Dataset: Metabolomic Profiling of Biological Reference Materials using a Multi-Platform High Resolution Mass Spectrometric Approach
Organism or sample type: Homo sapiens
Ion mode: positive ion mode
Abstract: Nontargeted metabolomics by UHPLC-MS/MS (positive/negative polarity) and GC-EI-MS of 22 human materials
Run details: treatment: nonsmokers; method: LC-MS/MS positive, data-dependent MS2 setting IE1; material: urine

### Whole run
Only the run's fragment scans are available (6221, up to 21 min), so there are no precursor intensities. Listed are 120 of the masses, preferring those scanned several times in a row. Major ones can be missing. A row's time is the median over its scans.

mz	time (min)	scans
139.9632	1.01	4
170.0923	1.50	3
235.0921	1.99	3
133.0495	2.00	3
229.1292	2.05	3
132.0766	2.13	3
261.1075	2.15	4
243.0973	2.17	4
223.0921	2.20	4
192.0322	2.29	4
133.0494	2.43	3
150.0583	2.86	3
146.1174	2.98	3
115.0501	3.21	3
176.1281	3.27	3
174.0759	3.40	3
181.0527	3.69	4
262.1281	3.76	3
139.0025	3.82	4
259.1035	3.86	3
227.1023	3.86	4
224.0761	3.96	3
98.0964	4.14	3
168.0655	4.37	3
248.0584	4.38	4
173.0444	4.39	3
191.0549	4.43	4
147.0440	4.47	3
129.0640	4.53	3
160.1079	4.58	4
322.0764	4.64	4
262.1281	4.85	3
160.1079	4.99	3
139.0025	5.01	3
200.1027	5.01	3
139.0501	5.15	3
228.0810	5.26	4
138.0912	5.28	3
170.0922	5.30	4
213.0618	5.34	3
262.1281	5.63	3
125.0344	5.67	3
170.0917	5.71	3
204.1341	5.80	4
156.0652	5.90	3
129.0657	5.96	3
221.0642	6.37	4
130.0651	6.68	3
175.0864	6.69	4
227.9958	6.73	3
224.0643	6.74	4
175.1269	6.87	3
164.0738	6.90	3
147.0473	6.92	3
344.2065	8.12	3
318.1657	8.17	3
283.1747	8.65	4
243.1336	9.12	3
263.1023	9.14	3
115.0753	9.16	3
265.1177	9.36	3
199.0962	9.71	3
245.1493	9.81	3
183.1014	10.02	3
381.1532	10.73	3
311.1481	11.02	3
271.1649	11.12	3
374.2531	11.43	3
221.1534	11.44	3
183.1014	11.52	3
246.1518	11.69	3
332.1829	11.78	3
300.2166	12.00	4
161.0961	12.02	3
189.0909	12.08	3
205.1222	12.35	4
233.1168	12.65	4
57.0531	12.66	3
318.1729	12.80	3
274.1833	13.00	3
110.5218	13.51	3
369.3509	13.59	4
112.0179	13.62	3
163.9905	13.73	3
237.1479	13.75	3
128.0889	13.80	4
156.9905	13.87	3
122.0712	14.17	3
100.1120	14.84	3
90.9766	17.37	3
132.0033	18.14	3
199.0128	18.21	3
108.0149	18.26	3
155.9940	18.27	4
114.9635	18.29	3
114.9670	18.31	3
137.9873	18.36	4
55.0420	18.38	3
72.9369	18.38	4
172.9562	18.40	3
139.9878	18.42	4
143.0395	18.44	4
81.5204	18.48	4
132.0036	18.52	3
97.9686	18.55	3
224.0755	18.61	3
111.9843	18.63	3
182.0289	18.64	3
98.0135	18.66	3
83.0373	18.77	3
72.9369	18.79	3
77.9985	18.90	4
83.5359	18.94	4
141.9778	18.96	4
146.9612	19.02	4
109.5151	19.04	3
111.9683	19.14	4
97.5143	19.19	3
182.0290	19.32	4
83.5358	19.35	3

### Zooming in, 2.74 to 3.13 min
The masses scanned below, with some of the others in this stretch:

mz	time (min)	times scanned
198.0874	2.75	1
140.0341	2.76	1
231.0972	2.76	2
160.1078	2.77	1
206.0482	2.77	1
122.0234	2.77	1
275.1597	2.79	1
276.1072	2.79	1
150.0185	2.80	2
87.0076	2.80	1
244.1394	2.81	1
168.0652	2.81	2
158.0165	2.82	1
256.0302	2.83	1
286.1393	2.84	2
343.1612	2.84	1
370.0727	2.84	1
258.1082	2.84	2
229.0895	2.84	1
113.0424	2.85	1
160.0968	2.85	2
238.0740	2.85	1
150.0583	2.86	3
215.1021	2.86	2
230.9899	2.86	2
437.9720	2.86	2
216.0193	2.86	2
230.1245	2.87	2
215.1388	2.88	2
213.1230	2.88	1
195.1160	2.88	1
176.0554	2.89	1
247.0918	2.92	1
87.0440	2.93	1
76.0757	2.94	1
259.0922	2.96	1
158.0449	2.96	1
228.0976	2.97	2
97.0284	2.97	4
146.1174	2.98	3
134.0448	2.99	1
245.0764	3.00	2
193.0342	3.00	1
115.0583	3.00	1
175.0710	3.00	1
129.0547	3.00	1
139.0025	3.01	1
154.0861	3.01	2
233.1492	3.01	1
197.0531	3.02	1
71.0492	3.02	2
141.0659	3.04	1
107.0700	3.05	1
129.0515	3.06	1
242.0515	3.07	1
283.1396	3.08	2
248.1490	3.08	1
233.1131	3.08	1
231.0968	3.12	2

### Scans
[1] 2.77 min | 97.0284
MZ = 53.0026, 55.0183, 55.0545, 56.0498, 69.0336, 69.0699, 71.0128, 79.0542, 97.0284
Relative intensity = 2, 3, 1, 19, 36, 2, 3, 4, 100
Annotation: Likely formula C5H4O2 ([M+H]+, ion C5H5O2+). (p = 0.83).
Assigned peaks: 97.0284 C5H5O2+ (precursor); 71.0128 C3H3O2+ (loss of C2H2); 69.0336 C4H5O+ (loss of CO); 55.0183 C3H3O+ (loss of C2H2O); 53.0026 C3HO+ (loss of C2H4O)
Candidates for C5H4O2 [M+H]+, with the chance of each: 27% 4-Pyrone, O=c1ccocc1; 5% 2,5-dioxabicyclo[4.1.0]hepta-1(6),3-diene, C1=COC2=C(C2)O1; 68% not listed

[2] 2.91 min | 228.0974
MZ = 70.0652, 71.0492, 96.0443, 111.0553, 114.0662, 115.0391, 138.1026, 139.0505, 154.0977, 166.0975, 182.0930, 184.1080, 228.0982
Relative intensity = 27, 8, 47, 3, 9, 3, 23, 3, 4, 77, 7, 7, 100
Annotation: Composition C9H14N3O4+; not identified further. (p = 0.98).
Assigned peaks: 228.0982 C9H14N3O4+ (precursor); 184.1080 C8H14N3O2+ (loss of CO2); 182.0930 C8H12N3O2+ (loss of CH2O2); 166.0975 C8H12N3O+ (loss of CH2O3); 154.0977 C7H12N3O+ (loss of C2H2O3); 139.0505 C6H7N2O2+ (loss of C3H7NO2); 138.1026 C7H12N3+ (loss of C2H2O4); 115.0391 C5H7O3+; 114.0662 C4H8N3O+; 111.0553 C5H7N2O+; 96.0443 C5H6NO+; 71.0492 C4H7O+; 70.0652 C4H8N+

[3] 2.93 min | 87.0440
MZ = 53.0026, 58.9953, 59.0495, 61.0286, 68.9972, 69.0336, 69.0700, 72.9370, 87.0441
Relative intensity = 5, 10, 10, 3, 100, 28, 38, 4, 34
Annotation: Likely formula C4H6O2 ([M+H]+, ion C4H7O2+).

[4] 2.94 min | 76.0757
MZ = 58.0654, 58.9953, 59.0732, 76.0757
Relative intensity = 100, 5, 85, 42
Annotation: Likely Trimethylamine N-oxide, C[N+](C)(C)[O-] or a close isomer (C3H9NO, [M+H]+). (p = 0.70).
Assigned peaks: 76.0757 C3H10NO+ (precursor); 58.0654 C3H8N+ (loss of H2O)
Candidates for C3H9NO [M+H]+, with the chance of each: 38% Trimethylamine N-oxide, C[N+](C)(C)[O-]; 62% not listed

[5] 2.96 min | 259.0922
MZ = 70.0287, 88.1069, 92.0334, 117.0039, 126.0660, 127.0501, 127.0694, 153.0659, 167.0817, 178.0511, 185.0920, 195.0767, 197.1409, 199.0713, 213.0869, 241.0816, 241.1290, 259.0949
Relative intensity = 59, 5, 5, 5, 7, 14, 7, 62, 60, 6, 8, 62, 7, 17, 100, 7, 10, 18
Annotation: Likely formula C10H14N2O6 ([M+H]+, ion C10H15N2O6+). (p = 0.94).
Assigned peaks: 259.0949 C10H15N2O6+ (precursor); 241.0816 C10H13N2O5+ (loss of H2O); 213.0869 C9H13N2O4+ (loss of CH2O2); 199.0713 C8H11N2O4+ (loss of C2H4O2); 195.0767 C9H11N2O3+ (loss of CH2O2 + H2O); 185.0920 C8H13N2O3+ (loss of C2H2O3); 167.0817 C8H11N2O2+ (loss of C2H4O4); 153.0659 C7H9N2O2+; 127.0501 C5H7N2O2+; 92.0334 C2H6NO3+; 70.0287 C3H4NO+
Candidates for C10H14N2O6 [M+H]+, with the chance of each: 13% O=C(O)CCC1N=C(O)C(CCC(=O)O)N=C1O; 87% not listed

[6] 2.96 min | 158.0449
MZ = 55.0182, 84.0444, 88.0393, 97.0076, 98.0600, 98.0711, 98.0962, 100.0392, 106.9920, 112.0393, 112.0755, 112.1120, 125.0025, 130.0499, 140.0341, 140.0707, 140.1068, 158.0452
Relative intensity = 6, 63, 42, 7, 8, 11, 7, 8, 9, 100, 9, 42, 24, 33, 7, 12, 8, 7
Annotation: Composition C6H8NO4+; not identified further. (p = 1.00).
Assigned peaks: 158.0452 C6H8NO4+ (precursor); 140.0341 C6H6NO3+ (loss of H2O); 130.0499 C5H8NO3+ (loss of CO); 112.0393 C5H6NO2+ (loss of CH2O2); 100.0392 C4H6NO2+ (loss of C2H2O2); 88.0393 C3H6NO2+ (loss of C3H2O2); 84.0444 C4H6NO+ (loss of C2H2O3); 55.0182 C3H3O+
Candidates for C6H9NO5 [M+H-H2O]+, with the chance of each: 40% succinylglycine, O=C(O)CCC(=O)NCC(=O)O; 60% not listed

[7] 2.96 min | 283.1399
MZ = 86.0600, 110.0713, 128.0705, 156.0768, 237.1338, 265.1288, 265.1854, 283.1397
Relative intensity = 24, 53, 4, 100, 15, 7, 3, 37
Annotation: Tentatively CC(=O)NCCCC(=O)NC(Cc1cnc[nH]1)C(=O)O (C12H18N4O4, [M+H]+). (p = 0.57).
Assigned peaks: 283.1397 C12H19N4O4+ (precursor); 265.1288 C12H17N4O3+ (loss of H2O); 237.1338 C11H17N4O2+ (loss of CH2O2); 156.0768 C6H10N3O2+; 128.0705 C6H10NO2+; 110.0713 C5H8N3+; 86.0600 C4H8NO+
Candidates for C12H18N4O4 [M+H]+, with the chance of each: 57% CC(=O)NCCCC(=O)NC(Cc1cnc[nH]1)C(=O)O; 43% not listed

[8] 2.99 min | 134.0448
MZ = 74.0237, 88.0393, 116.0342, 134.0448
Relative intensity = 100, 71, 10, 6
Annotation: Composition C4H8NO4+; not identified further. (p = 1.00).
Assigned peaks: 134.0448 C4H8NO4+ (precursor); 116.0342 C4H6NO3+ (loss of H2O); 88.0393 C3H6NO2+ (loss of CH2O2); 74.0237 C2H4NO2+ (loss of C2H4O2)

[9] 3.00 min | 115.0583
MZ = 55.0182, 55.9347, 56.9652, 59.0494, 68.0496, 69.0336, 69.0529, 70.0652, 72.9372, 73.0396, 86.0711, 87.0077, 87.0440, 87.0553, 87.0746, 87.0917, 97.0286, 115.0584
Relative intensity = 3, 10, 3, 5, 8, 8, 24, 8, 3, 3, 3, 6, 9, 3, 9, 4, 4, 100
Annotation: Composition C5H8NO2+; not identified further. What was isolated is the M+1 isotope of that ion.

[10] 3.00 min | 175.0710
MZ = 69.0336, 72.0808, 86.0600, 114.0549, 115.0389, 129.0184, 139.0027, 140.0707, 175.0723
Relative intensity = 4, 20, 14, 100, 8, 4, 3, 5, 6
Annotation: Likely formula C6H10N2O4 ([M+H]+, ion C6H11N2O4+). (p = 0.97).
Assigned peaks: 175.0723 C6H11N2O4+ (precursor); 115.0389 C5H7O3+ (loss of CH4N2O); 114.0549 C5H8NO2+ (loss of CH3NO2); 86.0600 C4H8NO+ (loss of C2H3NO3); 72.0808 C4H10N+
Candidates for C6H10N2O4 [M+H]+, with the chance of each: 25% 5-(carbamoylamino)-5-oxopentanoic acid, NC(=O)NC(=O)CCCC(=O)O; 5% 5-(carbamoylamino)-2-oxopentanoic acid, NC(=O)NCCCC(=O)C(=O)O; 70% not listed

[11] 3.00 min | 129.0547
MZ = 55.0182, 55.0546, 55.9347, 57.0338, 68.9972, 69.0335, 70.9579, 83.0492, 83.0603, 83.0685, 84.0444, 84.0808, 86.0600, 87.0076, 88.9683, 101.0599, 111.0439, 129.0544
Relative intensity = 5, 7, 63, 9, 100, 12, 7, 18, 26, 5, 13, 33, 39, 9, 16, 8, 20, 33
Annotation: Mass differences fit H2O to 111.0439, CH2O2 to 83.0492, C2H4O2 to 69.0335. By mass alone: 111.0439 C6H7O2+, 101.0599 C5H9O2+, 87.0076 C3H3O3+, 84.0444 C4H6NO+, 83.0603 C4H7N2+, 83.0492 C5H7O+, 69.0335 C4H5O+, 57.0338 C3H5O+, 55.0546 C4H7+.

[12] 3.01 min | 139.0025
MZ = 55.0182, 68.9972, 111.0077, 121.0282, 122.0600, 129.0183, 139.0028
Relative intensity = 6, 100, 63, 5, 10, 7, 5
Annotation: Composition C6H3O4+; not identified further. May be an in-source fragment. (p = 1.00).
Assigned peaks: 139.0028 C6H3O4+ (precursor); 111.0077 C5H3O3+ (loss of CO); 68.9972 C3HO2+ (loss of C3H2O2); 55.0182 C3H3O+ (loss of C3O3)

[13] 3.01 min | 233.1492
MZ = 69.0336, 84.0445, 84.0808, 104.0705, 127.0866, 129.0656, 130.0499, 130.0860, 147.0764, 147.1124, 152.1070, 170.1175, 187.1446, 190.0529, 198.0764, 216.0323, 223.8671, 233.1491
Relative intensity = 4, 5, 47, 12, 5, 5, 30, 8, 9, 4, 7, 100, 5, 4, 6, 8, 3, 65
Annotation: Likely formula C10H20N2O4 ([M+H]+, ion C10H21N2O4+). (p = 0.96).
Assigned peaks: 233.1491 C10H21N2O4+ (precursor); 187.1446 C9H19N2O2+ (loss of CH2O2); 170.1175 C9H16NO2+ (loss of CH5NO2); 152.1070 C9H14NO+; 147.1124 C6H15N2O2+ (loss of C4H6O2); 147.0764 C5H11N2O3+ (loss of C5H10O); 130.0860 C6H12NO2+; 130.0499 C5H8NO3+; 129.0656 C5H9N2O2+; 127.0866 C6H11N2O+; 104.0705 C4H10NO2+; 84.0808 C5H10N+; 84.0445 C4H6NO+; 69.0336 C4H5O+

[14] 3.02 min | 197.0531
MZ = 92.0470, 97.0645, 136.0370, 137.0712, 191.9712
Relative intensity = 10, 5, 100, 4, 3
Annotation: Comes out with scan 10, and the two masses fit one molecule, C6H10N2O4, as [M+H]+ there and [M+Na]+ here. The ion is then C6H10N2NaO4+.
Assigned peaks: 136.0370 C5H7NNaO2+ (loss of CH3NO2); 97.0645 C6H9O+ (loss of HN2NaO3); 92.0470 C4H7NNa+
Candidates for C6H10N2O4 [M+Na]+, with the chance of each: 36% 4-carbamoyloxybut-2-enyl carbamate, NC(=O)OCC=CCOC(N)=O; 64% not listed

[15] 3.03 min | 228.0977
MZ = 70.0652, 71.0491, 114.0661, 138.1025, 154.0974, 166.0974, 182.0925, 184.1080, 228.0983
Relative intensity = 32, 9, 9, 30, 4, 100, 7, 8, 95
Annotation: Likely formula C9H13N3O4 ([M+H]+, ion C9H14N3O4+). (p = 0.77).
Assigned peaks: 228.0983 C9H14N3O4+ (precursor); 184.1080 C8H14N3O2+ (loss of CO2); 182.0925 C8H12N3O2+ (loss of CH2O2); 166.0974 C8H12N3O+ (loss of CH2O3); 154.0974 C7H12N3O+ (loss of C2H2O3); 138.1025 C7H12N3+ (loss of C2H2O4); 114.0661 C4H8N3O+; 71.0491 C4H7O+; 70.0652 C4H8N+

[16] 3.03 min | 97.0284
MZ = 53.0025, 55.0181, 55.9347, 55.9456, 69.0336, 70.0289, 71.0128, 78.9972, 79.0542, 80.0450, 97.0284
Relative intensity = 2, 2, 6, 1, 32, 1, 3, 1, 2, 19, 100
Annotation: Tentative composition C5H5O2+. (p = 0.78).
Assigned peaks: 97.0284 C5H5O2+ (precursor); 71.0128 C3H3O2+ (loss of C2H2); 69.0336 C4H5O+ (loss of CO); 55.0181 C3H3O+ (loss of C2H2O); 53.0025 C3HO+ (loss of C2H4O)
Candidates, with the chance of each: 13% 4-Pyrone, O=c1ccocc1 as [M+H]+; 4% C#CC(=O)C=CO as [M+H]+ (in silico); 3% 1,5-dihydroxypenta-1,4-dien-3-one, O=C(C=CO)C=CO as [M+H-H2O]+; 80% not listed

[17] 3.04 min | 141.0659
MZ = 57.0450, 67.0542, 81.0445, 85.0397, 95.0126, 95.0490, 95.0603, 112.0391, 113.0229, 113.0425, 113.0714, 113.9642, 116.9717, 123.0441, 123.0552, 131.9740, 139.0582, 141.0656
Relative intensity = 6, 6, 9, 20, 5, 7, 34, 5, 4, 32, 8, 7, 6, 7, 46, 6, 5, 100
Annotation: Likely formula C6H8N2O2 ([M+H]+, ion C6H9N2O2+). (p = 0.92).
Assigned peaks: 141.0656 C6H9N2O2+ (precursor); 123.0552 C6H7N2O+ (loss of H2O); 113.0714 C5H9N2O+ (loss of CO); 112.0391 C5H6NO2+ (loss of CH3N); 95.0603 C5H7N2+ (loss of CH2O2); 95.0126 C5H3O2+ (loss of CH6N2); 85.0397 C3H5N2O+ (loss of C3H4O); 81.0445 C4H5N2+ (loss of C2H4O2); 67.0542 C5H7+ (loss of CH2N2O2); 57.0450 C2H5N2+ (loss of C4H4O2)

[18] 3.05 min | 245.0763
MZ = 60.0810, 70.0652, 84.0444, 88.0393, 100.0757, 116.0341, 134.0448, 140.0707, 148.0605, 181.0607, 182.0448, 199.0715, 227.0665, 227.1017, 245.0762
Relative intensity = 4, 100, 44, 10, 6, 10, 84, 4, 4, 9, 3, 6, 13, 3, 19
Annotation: [M+H]+ of C9H12N2O6; a weak lead is PyroGlu-Asp, O=C(O)CC(NC(=O)C1CCC(=O)N1)C(=O)O or something close to it. (p = 0.63).
Assigned peaks: 245.0762 C9H13N2O6+ (precursor); 227.0665 C9H11N2O5+ (loss of H2O); 199.0715 C8H11N2O4+ (loss of CH2O2); 181.0607 C8H9N2O3+ (loss of CH2O2 + H2O); 134.0448 C4H8NO4+; 116.0341 C4H6NO3+; 100.0757 C5H10NO+; 88.0393 C3H6NO2+; 84.0444 C4H6NO+; 70.0652 C4H8N+; 60.0810 C3H10N+

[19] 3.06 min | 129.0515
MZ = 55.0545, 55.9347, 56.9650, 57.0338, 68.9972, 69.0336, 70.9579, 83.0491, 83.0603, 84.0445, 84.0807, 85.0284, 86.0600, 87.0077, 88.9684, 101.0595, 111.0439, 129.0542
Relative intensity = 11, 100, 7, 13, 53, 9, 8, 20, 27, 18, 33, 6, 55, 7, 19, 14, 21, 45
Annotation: By mass alone: 85.0284 C4H5O2+, 84.0445 C4H6NO+, 83.0603 C4H7N2+. Commonly read as 84.0445 (glutamate or glutamine fragment), though other structures fit.

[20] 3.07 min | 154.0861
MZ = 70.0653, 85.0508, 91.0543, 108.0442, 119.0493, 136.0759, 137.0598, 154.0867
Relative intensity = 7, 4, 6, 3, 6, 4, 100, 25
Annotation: Composition C8H12NO2+; not identified further. (p = 1.00).
Assigned peaks: 154.0867 C8H12NO2+ (precursor); 137.0598 C8H9O2+ (loss of NH3); 136.0759 C8H10NO+ (loss of H2O); 119.0493 C8H7O+ (loss of H2O + NH3); 91.0543 C7H7+ (loss of CH5NO2); 70.0653 C4H8N+ (loss of C4H4O2)

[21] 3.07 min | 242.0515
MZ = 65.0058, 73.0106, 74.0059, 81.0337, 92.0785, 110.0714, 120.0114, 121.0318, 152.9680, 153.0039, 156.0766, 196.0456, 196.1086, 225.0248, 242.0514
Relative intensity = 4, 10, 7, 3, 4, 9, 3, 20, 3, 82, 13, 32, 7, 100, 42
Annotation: Likely formula C7H15NO4S2 ([M+H]+, ion C7H16NO4S2+). (p = 0.99).
Assigned peaks: 242.0514 C7H16NO4S2+ (precursor); 225.0248 C7H13O4S2+ (loss of NH3); 196.0456 C6H14NO2S2+ (loss of CH2O2); 153.0039 C4H9O2S2+ (loss of C3H7NO2); 121.0318 C4H9O2S+; 74.0059 C2H4NS+; 73.0106 C3H5S+
Candidates for C7H15NO4S2 [M+H]+, with the chance of each: 13% 2-amino-3-(3-methylsulfonylpropylsulfanyl)propanoic acid, CS(=O)(=O)CCCSCC(N)C(=O)O (in silico); 87% not listed

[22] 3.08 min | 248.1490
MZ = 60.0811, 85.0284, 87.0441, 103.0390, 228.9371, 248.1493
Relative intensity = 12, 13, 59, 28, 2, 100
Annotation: A weak lead: CAR 4:0;O, C11H21NO5, [M+H]+. (p = 0.60).
Assigned peaks: 248.1493 C11H22NO5+ (precursor); 103.0390 C4H7O3+; 87.0441 C4H7O2+; 85.0284 C4H5O2+; 60.0811 C3H10N+

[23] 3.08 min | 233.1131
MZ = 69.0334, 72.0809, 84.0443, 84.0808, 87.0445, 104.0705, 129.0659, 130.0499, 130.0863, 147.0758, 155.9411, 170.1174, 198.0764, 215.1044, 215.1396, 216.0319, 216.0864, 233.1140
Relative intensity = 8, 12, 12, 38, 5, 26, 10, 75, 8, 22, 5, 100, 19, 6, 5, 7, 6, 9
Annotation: Likely formula C9H16N2O5 ([M+H]+, ion C9H17N2O5+). (p = 0.99).
Assigned peaks: 233.1140 C9H17N2O5+ (precursor); 216.0864 C9H14NO5+ (loss of NH3); 198.0764 C9H12NO4+ (loss of H2O + NH3); 147.0758 C5H11N2O3+ (loss of C4H6O2); 130.0863 C6H12NO2+; 130.0499 C5H8NO3+; 129.0659 C5H9N2O2+; 104.0705 C4H10NO2+; 87.0445 C4H7O2+; 84.0808 C5H10N+; 84.0443 C4H6NO+; 72.0809 C4H10N+; 69.0334 C4H5O+
Candidates for C9H16N2O5 [M+H]+, with the chance of each: 18% 3-hydroxybutyroyl glutamine, CC(O)CC(=O)NC(CCC(N)=O)C(=O)O (in silico); 6% NC(=O)CCC(NC(=O)CCCO)C(=O)O (in silico); 76% not listed

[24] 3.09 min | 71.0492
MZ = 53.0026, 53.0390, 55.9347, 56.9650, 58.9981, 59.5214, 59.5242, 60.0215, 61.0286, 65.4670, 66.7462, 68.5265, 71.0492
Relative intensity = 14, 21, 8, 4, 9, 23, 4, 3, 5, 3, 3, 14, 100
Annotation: Tentative composition C4H7O+.

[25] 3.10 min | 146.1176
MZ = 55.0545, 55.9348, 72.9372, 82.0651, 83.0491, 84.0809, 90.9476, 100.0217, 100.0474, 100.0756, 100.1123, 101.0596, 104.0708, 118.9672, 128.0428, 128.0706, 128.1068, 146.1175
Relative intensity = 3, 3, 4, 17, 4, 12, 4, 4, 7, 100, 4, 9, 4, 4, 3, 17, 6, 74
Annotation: Composition C7H16NO2+; not identified further. (p = 1.00). Class: Carboxylic acids and derivatives.
Assigned peaks: 146.1175 C7H16NO2+ (precursor); 128.1068 C7H14NO+ (loss of H2O); 101.0596 C5H9O2+ (loss of C2H7N); 100.0756 C5H10NO+ (loss of C2H6O); 84.0809 C5H10N+ (loss of C2H6O2); 83.0491 C5H7O+; 82.0651 C5H8N+

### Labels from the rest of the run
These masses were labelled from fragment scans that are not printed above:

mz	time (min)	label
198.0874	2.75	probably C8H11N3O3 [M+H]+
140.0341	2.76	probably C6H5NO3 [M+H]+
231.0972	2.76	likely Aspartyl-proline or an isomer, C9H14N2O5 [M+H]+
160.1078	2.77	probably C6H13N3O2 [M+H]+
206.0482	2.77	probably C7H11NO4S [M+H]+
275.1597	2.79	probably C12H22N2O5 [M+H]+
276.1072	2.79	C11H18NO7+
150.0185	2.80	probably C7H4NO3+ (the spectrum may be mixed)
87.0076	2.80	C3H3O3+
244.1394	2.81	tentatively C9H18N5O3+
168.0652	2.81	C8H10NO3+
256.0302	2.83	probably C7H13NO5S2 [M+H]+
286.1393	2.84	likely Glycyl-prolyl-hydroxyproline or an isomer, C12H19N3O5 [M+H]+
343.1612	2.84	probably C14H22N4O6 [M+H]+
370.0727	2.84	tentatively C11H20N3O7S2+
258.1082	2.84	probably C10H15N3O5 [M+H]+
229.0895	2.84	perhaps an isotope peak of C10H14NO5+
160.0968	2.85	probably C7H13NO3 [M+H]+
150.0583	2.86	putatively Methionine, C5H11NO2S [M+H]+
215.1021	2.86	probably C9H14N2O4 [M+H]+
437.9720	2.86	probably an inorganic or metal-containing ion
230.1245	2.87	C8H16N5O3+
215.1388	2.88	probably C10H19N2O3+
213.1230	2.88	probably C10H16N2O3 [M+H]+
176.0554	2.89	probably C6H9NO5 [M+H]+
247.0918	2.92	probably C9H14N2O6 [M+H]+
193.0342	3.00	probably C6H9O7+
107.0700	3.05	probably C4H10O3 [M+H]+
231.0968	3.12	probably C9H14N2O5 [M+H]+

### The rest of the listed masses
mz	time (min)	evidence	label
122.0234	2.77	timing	probably [M+H-H2O]+ of the molecule that gives 140.0341 (C6H5NO3)
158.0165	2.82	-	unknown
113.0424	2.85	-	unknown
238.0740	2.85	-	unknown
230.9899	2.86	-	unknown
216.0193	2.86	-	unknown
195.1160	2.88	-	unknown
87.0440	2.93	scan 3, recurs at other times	probably C4H6O2 [M+H]+ (perhaps background, or a peak's tail)
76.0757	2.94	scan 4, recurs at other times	likely Trimethylamine N-oxide or an isomer, C3H9NO [M+H]+ (perhaps background, or a peak's tail)
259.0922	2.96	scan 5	probably C10H14N2O6 [M+H]+
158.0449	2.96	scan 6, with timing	probably [M+H-H2O]+ of the molecule that gives 176.0554 (C6H9NO5)
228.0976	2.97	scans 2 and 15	probably C9H13N3O4 [M+H]+
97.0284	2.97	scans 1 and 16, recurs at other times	probably C5H4O2 [M+H]+ (perhaps background, or a peak's tail)
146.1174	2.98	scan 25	C7H16NO2+
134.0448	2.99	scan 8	C4H8NO4+
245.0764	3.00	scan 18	tentatively PyroGlu-Asp or an isomer, C9H12N2O6 [M+H]+
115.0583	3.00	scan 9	perhaps an isotope peak of C5H8NO2+
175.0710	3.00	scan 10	probably C6H10N2O4 [M+H]+
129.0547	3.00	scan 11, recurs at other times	unknown (perhaps background, or a peak's tail)
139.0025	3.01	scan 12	C6H3O4+
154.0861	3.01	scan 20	C8H12NO2+
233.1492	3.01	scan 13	probably C10H20N2O4 [M+H]+
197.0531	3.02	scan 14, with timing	probably [M+Na]+ of the molecule that gives 175.0710 (C6H10N2O4)
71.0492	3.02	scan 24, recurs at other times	tentatively C4H7O+ (perhaps background, or a peak's tail)
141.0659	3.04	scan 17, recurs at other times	probably C6H8N2O2 [M+H]+ (perhaps background, or a peak's tail)
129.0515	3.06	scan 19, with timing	probably [M+Na]+ of the molecule that gives 107.0700 (C4H10O3)
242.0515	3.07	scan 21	probably C7H15NO4S2 [M+H]+
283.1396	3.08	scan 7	tentatively CC(=O)NCCCC(=O)NC(Cc1cnc[nH]1)C(=O)O, C12H18N4O4 [M+H]+
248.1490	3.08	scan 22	tentatively CAR 4:0;O, C11H21NO5 [M+H]+
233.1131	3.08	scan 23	probably C9H16N2O5 [M+H]+

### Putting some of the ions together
- At 2.76 min, 2 masses probably come from one molecule, C6H5NO3: 140.0341 [M+H]+ and 122.0234 [M+H-H2O]+.
- At 2.89 min, 2 masses probably come from one molecule, C6H9NO5: 176.0554 [M+H]+ and 158.0449 [M+H-H2O]+.
- At 3.00 min, 2 masses probably come from one molecule, C6H10N2O4: 175.0710 [M+H]+ and 197.0531 [M+Na]+.
- At 3.05 min, 2 masses probably come from one molecule, C4H10O3: 107.0700 [M+H]+ and 129.0515 [M+Na]+.